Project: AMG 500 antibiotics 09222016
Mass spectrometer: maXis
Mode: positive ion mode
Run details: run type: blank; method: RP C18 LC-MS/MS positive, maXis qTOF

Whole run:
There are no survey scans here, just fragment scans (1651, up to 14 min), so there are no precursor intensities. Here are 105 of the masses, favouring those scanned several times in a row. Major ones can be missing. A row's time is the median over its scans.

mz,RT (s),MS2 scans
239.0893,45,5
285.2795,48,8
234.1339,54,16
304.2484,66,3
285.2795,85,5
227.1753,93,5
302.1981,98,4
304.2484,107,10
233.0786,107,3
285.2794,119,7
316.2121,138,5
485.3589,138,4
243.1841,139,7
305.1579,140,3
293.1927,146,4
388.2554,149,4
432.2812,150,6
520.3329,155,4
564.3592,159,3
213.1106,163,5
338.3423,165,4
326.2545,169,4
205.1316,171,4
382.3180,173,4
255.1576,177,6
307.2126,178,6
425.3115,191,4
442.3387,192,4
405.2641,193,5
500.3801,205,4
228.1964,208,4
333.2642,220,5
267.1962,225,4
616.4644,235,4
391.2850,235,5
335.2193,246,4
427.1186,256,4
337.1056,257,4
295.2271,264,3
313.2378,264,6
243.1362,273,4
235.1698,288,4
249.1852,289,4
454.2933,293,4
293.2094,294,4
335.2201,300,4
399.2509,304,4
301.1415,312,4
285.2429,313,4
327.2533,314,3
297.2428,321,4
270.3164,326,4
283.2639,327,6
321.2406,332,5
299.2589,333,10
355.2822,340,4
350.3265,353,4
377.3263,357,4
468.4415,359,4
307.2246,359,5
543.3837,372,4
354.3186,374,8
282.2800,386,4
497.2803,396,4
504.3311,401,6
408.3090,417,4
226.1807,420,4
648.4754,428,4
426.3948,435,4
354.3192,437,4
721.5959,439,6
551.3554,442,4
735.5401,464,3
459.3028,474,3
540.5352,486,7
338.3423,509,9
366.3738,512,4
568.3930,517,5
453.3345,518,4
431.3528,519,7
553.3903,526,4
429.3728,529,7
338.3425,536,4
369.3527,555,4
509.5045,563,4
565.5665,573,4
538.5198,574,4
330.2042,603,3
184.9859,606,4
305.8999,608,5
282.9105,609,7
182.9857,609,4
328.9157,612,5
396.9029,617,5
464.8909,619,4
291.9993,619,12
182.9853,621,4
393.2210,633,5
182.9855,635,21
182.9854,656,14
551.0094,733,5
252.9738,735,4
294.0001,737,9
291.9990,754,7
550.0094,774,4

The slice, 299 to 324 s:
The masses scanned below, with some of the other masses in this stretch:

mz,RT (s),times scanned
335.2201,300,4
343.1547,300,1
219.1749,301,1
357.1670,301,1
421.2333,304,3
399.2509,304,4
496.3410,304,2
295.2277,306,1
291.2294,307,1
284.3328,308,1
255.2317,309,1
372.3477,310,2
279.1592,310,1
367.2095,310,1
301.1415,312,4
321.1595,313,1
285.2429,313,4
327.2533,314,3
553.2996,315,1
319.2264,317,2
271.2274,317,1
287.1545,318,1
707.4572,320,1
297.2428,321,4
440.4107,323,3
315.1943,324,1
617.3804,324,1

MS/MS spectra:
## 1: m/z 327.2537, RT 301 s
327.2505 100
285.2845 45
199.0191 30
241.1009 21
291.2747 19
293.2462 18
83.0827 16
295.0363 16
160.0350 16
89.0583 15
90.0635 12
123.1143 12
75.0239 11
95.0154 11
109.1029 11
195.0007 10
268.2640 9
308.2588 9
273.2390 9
Ion formula probably C19H35O4+. A better scan would help confirm this. Some main peaks are unassigned, so the spectrum may be mixed.

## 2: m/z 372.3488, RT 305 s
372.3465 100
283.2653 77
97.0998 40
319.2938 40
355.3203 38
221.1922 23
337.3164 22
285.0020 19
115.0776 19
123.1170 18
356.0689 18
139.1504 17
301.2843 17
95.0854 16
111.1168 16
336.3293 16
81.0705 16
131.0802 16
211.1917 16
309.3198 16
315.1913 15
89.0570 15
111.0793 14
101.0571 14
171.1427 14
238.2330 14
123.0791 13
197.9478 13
Ion formula probably C22H46NO3+.

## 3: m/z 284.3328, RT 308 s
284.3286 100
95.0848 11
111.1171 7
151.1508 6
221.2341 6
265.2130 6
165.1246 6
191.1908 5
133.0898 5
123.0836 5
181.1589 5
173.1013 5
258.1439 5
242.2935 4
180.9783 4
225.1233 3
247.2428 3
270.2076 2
Not annotated.

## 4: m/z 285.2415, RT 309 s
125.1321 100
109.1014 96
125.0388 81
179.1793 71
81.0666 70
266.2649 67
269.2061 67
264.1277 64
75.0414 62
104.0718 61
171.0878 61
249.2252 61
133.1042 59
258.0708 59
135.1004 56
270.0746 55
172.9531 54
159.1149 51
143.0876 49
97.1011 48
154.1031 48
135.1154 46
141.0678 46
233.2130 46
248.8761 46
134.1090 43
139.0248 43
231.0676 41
Ion formula probably C17H33O3+.

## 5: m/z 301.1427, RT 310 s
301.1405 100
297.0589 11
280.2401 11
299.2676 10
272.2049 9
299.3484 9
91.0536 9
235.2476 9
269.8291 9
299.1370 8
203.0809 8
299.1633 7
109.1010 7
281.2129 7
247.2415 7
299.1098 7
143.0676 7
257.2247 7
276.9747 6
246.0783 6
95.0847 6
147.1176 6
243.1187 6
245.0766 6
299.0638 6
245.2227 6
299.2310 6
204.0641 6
Composition C16H22NaO4+; not identified further. This ion alone may not settle the call.

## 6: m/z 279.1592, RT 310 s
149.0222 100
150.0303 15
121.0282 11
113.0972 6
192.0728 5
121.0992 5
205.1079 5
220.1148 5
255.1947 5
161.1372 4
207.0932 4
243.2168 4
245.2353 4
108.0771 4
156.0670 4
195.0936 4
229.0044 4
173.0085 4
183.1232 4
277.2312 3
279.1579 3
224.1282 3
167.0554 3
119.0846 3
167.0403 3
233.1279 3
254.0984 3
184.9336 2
Likely formula C16H22O4 ([M+H]+, ion C16H23O4+). Confidence 0.92. Class: Benzene and substituted derivatives.
Peak assignments:
- 121.0282 C7H5O2+
- 149.0222 C8H5O3+
- 150.0303 C8H6O3+•
- 279.1579 C16H23O4+ precursor
Chance of each structure for C16H22O4 [M+H]+:
- 0.25 Dibutyl phthalate, CCCCOC(=O)c1ccccc1C(=O)OCCCC
- 0.10 Diisobutyl phthalate, CC(C)COC(=O)c1ccccc1C(=O)OCC(C)C
- 0.04 Octyl hydrogen phthalate, CCCCCCCCOC(=O)c1ccccc1C(=O)O
- 0.61 not listed

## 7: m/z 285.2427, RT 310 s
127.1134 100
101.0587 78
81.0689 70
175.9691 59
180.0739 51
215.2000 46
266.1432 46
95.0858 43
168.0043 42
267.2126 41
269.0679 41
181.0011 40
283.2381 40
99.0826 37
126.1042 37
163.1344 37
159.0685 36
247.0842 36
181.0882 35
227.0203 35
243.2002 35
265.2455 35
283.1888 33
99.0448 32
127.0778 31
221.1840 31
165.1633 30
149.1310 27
Ion formula probably C17H33O3+.

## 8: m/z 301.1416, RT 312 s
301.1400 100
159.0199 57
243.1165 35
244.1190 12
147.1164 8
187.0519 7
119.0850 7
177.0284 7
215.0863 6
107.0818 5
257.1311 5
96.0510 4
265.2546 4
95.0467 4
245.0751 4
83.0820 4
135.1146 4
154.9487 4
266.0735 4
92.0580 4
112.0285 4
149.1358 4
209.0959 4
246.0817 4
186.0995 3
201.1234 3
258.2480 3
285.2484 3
Tentatively Dibutyl phthalate, CCCCOC(=O)c1ccccc1C(=O)OCCCC or a related isomer (C16H22O4, [M+Na]+). Confidence 0.59.
Peak assignments:
- 95.0467 C4H8NaO+
- 119.0850 C9H11+
- 147.1164 C11H15+
- 209.0959 C15H13O+
- 301.1400 C16H22NaO4+ precursor

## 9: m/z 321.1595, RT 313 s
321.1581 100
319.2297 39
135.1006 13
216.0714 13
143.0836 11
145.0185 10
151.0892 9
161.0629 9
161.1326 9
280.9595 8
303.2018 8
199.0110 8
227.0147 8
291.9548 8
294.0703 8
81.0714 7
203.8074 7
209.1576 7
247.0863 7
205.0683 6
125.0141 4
Fragments with one fitting formula: 161.1326 C12H17+.

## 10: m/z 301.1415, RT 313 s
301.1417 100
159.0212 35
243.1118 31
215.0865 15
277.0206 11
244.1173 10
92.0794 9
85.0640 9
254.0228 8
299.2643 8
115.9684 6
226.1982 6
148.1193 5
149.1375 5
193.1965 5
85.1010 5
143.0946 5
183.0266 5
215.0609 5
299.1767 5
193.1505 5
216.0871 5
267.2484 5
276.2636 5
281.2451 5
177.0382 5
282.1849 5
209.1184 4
Ion formula probably C16H22NaO4+.

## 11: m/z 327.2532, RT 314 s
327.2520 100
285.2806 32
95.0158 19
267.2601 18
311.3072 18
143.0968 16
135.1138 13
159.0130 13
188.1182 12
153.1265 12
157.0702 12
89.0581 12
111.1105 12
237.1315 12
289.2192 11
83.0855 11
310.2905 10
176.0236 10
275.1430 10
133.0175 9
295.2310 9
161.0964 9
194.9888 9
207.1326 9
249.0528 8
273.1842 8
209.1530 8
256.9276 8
Ion formula probably C19H35O4+. A better scan would help confirm this. Some main peaks are unassigned, so the spectrum may be mixed.

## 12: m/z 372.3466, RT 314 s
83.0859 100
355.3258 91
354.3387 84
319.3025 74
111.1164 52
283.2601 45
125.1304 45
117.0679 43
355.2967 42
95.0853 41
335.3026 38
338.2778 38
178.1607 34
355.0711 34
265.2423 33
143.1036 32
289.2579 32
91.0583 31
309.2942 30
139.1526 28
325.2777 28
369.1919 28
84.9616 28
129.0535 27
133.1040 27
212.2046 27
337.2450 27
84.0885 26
Composition C22H46NO3+; not identified further.

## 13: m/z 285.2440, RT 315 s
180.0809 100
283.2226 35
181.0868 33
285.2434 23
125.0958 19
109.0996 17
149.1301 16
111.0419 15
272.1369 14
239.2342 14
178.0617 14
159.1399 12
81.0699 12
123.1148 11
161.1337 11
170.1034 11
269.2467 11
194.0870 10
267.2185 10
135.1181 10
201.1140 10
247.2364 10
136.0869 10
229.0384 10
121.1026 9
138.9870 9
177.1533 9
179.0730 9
Ion formula probably C17H33O3+. A better scan would help confirm this. Some main peaks are unassigned, so the spectrum may be mixed.

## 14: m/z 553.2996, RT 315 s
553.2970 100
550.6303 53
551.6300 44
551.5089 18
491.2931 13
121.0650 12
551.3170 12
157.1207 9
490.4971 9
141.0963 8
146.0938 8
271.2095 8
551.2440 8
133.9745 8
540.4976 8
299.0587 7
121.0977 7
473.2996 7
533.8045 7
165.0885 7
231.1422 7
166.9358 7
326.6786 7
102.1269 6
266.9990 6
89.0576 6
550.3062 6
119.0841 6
Ion formula probably C27H46NaO10+. This ion alone may not settle the call.

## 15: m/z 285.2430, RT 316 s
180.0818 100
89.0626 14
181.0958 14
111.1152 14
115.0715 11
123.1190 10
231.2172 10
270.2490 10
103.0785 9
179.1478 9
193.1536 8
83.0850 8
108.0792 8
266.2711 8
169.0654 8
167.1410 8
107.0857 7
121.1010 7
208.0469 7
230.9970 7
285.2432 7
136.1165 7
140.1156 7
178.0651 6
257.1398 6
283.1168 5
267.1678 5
Ion formula probably C17H33O3+. A better scan would help confirm this. Some main peaks are unassigned, so the spectrum may be mixed.

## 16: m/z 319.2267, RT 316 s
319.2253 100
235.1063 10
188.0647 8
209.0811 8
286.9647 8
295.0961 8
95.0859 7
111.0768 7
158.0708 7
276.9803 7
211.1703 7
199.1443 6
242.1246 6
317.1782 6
Ion formula probably C18H32NaO3+. This ion alone may not settle the call.

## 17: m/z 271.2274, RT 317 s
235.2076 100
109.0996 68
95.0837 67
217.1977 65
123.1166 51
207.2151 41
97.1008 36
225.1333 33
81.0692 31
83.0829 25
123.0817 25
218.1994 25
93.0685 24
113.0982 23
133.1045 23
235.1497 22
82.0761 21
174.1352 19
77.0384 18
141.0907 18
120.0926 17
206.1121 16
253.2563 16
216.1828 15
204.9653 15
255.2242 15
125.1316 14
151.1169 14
Fragments with one fitting formula: 125.1316 C9H17+, 123.1166 C9H15+, 97.1008 C7H13+, 81.0692 C6H9+.

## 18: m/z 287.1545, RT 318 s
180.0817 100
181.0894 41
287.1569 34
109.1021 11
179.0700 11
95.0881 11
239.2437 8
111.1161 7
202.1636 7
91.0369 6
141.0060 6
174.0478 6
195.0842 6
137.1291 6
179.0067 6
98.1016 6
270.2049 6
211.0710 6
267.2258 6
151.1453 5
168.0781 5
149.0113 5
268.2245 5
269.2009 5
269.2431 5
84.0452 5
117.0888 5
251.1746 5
Likely formula C20H18N2 ([M+H]+, ion C20H19N2+). Confidence 0.80.
Peak assignments:
- 109.1021 C8H13+
- 180.0817 C13H10N+
- 181.0894 C13H11N+•
- 287.1569 C20H19N2+ precursor

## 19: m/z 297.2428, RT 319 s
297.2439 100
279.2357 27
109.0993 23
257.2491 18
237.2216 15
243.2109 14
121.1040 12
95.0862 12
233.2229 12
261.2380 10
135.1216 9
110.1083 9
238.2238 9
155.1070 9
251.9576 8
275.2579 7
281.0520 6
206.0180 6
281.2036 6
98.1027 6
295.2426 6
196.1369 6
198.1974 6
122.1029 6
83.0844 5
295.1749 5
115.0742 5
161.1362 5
Composition C18H33O3+; not identified further.

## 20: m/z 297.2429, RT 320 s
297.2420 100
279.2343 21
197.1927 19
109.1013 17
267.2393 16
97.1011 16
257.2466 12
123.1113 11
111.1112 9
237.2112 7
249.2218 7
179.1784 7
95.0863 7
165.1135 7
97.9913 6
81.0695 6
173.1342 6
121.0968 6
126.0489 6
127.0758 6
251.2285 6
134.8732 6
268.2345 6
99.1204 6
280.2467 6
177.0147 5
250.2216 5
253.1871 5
Composition C18H33O3+; not identified further.

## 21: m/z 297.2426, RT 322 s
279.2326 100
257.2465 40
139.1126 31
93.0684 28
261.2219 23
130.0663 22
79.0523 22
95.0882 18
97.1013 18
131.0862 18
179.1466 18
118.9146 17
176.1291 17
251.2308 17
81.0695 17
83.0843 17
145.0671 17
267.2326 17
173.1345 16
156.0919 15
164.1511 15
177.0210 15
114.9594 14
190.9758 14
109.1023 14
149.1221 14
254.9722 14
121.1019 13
Composition C18H33O3+; not identified further.

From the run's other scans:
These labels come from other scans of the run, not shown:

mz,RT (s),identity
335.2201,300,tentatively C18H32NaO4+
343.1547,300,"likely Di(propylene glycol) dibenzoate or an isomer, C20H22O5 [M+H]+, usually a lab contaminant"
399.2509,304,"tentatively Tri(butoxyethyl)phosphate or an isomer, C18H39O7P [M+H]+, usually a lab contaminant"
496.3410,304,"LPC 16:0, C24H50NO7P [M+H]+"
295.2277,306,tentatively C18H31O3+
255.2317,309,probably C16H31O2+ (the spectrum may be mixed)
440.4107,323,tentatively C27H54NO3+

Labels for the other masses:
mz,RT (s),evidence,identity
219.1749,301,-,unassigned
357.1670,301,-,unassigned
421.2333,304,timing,"probably [M+Na]+ of the molecule that gives 399.2509 (tentatively Tri(butoxyethyl)phosphate or an isomer), usually a lab contaminant"
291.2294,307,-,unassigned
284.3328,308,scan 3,unassigned
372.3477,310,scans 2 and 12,tentatively C22H46NO3+
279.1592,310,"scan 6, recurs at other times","probably C16H22O4 [M+H]+ (perhaps background, or a peak's tail)"
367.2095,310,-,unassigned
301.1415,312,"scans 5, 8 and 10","tentatively Dibutyl phthalate or an isomer, C16H22O4 [M+Na]+, usually a lab contaminant"
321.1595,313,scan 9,unassigned
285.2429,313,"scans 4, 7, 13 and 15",tentatively C17H33O3+
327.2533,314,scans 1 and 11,tentatively C19H35O4+ (the spectrum may be mixed)
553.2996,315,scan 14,tentatively C27H46NaO10+
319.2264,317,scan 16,tentatively C18H32NaO3+
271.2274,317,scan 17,unassigned
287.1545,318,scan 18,probably C20H18N2 [M+H]+
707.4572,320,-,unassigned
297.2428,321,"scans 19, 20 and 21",probably C18H33O3+
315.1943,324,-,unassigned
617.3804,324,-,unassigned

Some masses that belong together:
- At 304 s, 2 masses probably come from one molecule, tentatively Tri(butoxyethyl)phosphate or an isomer (C18H39O7P), usually a lab contaminant: 399.2509 [M+H]+ and 421.2333 [M+Na]+.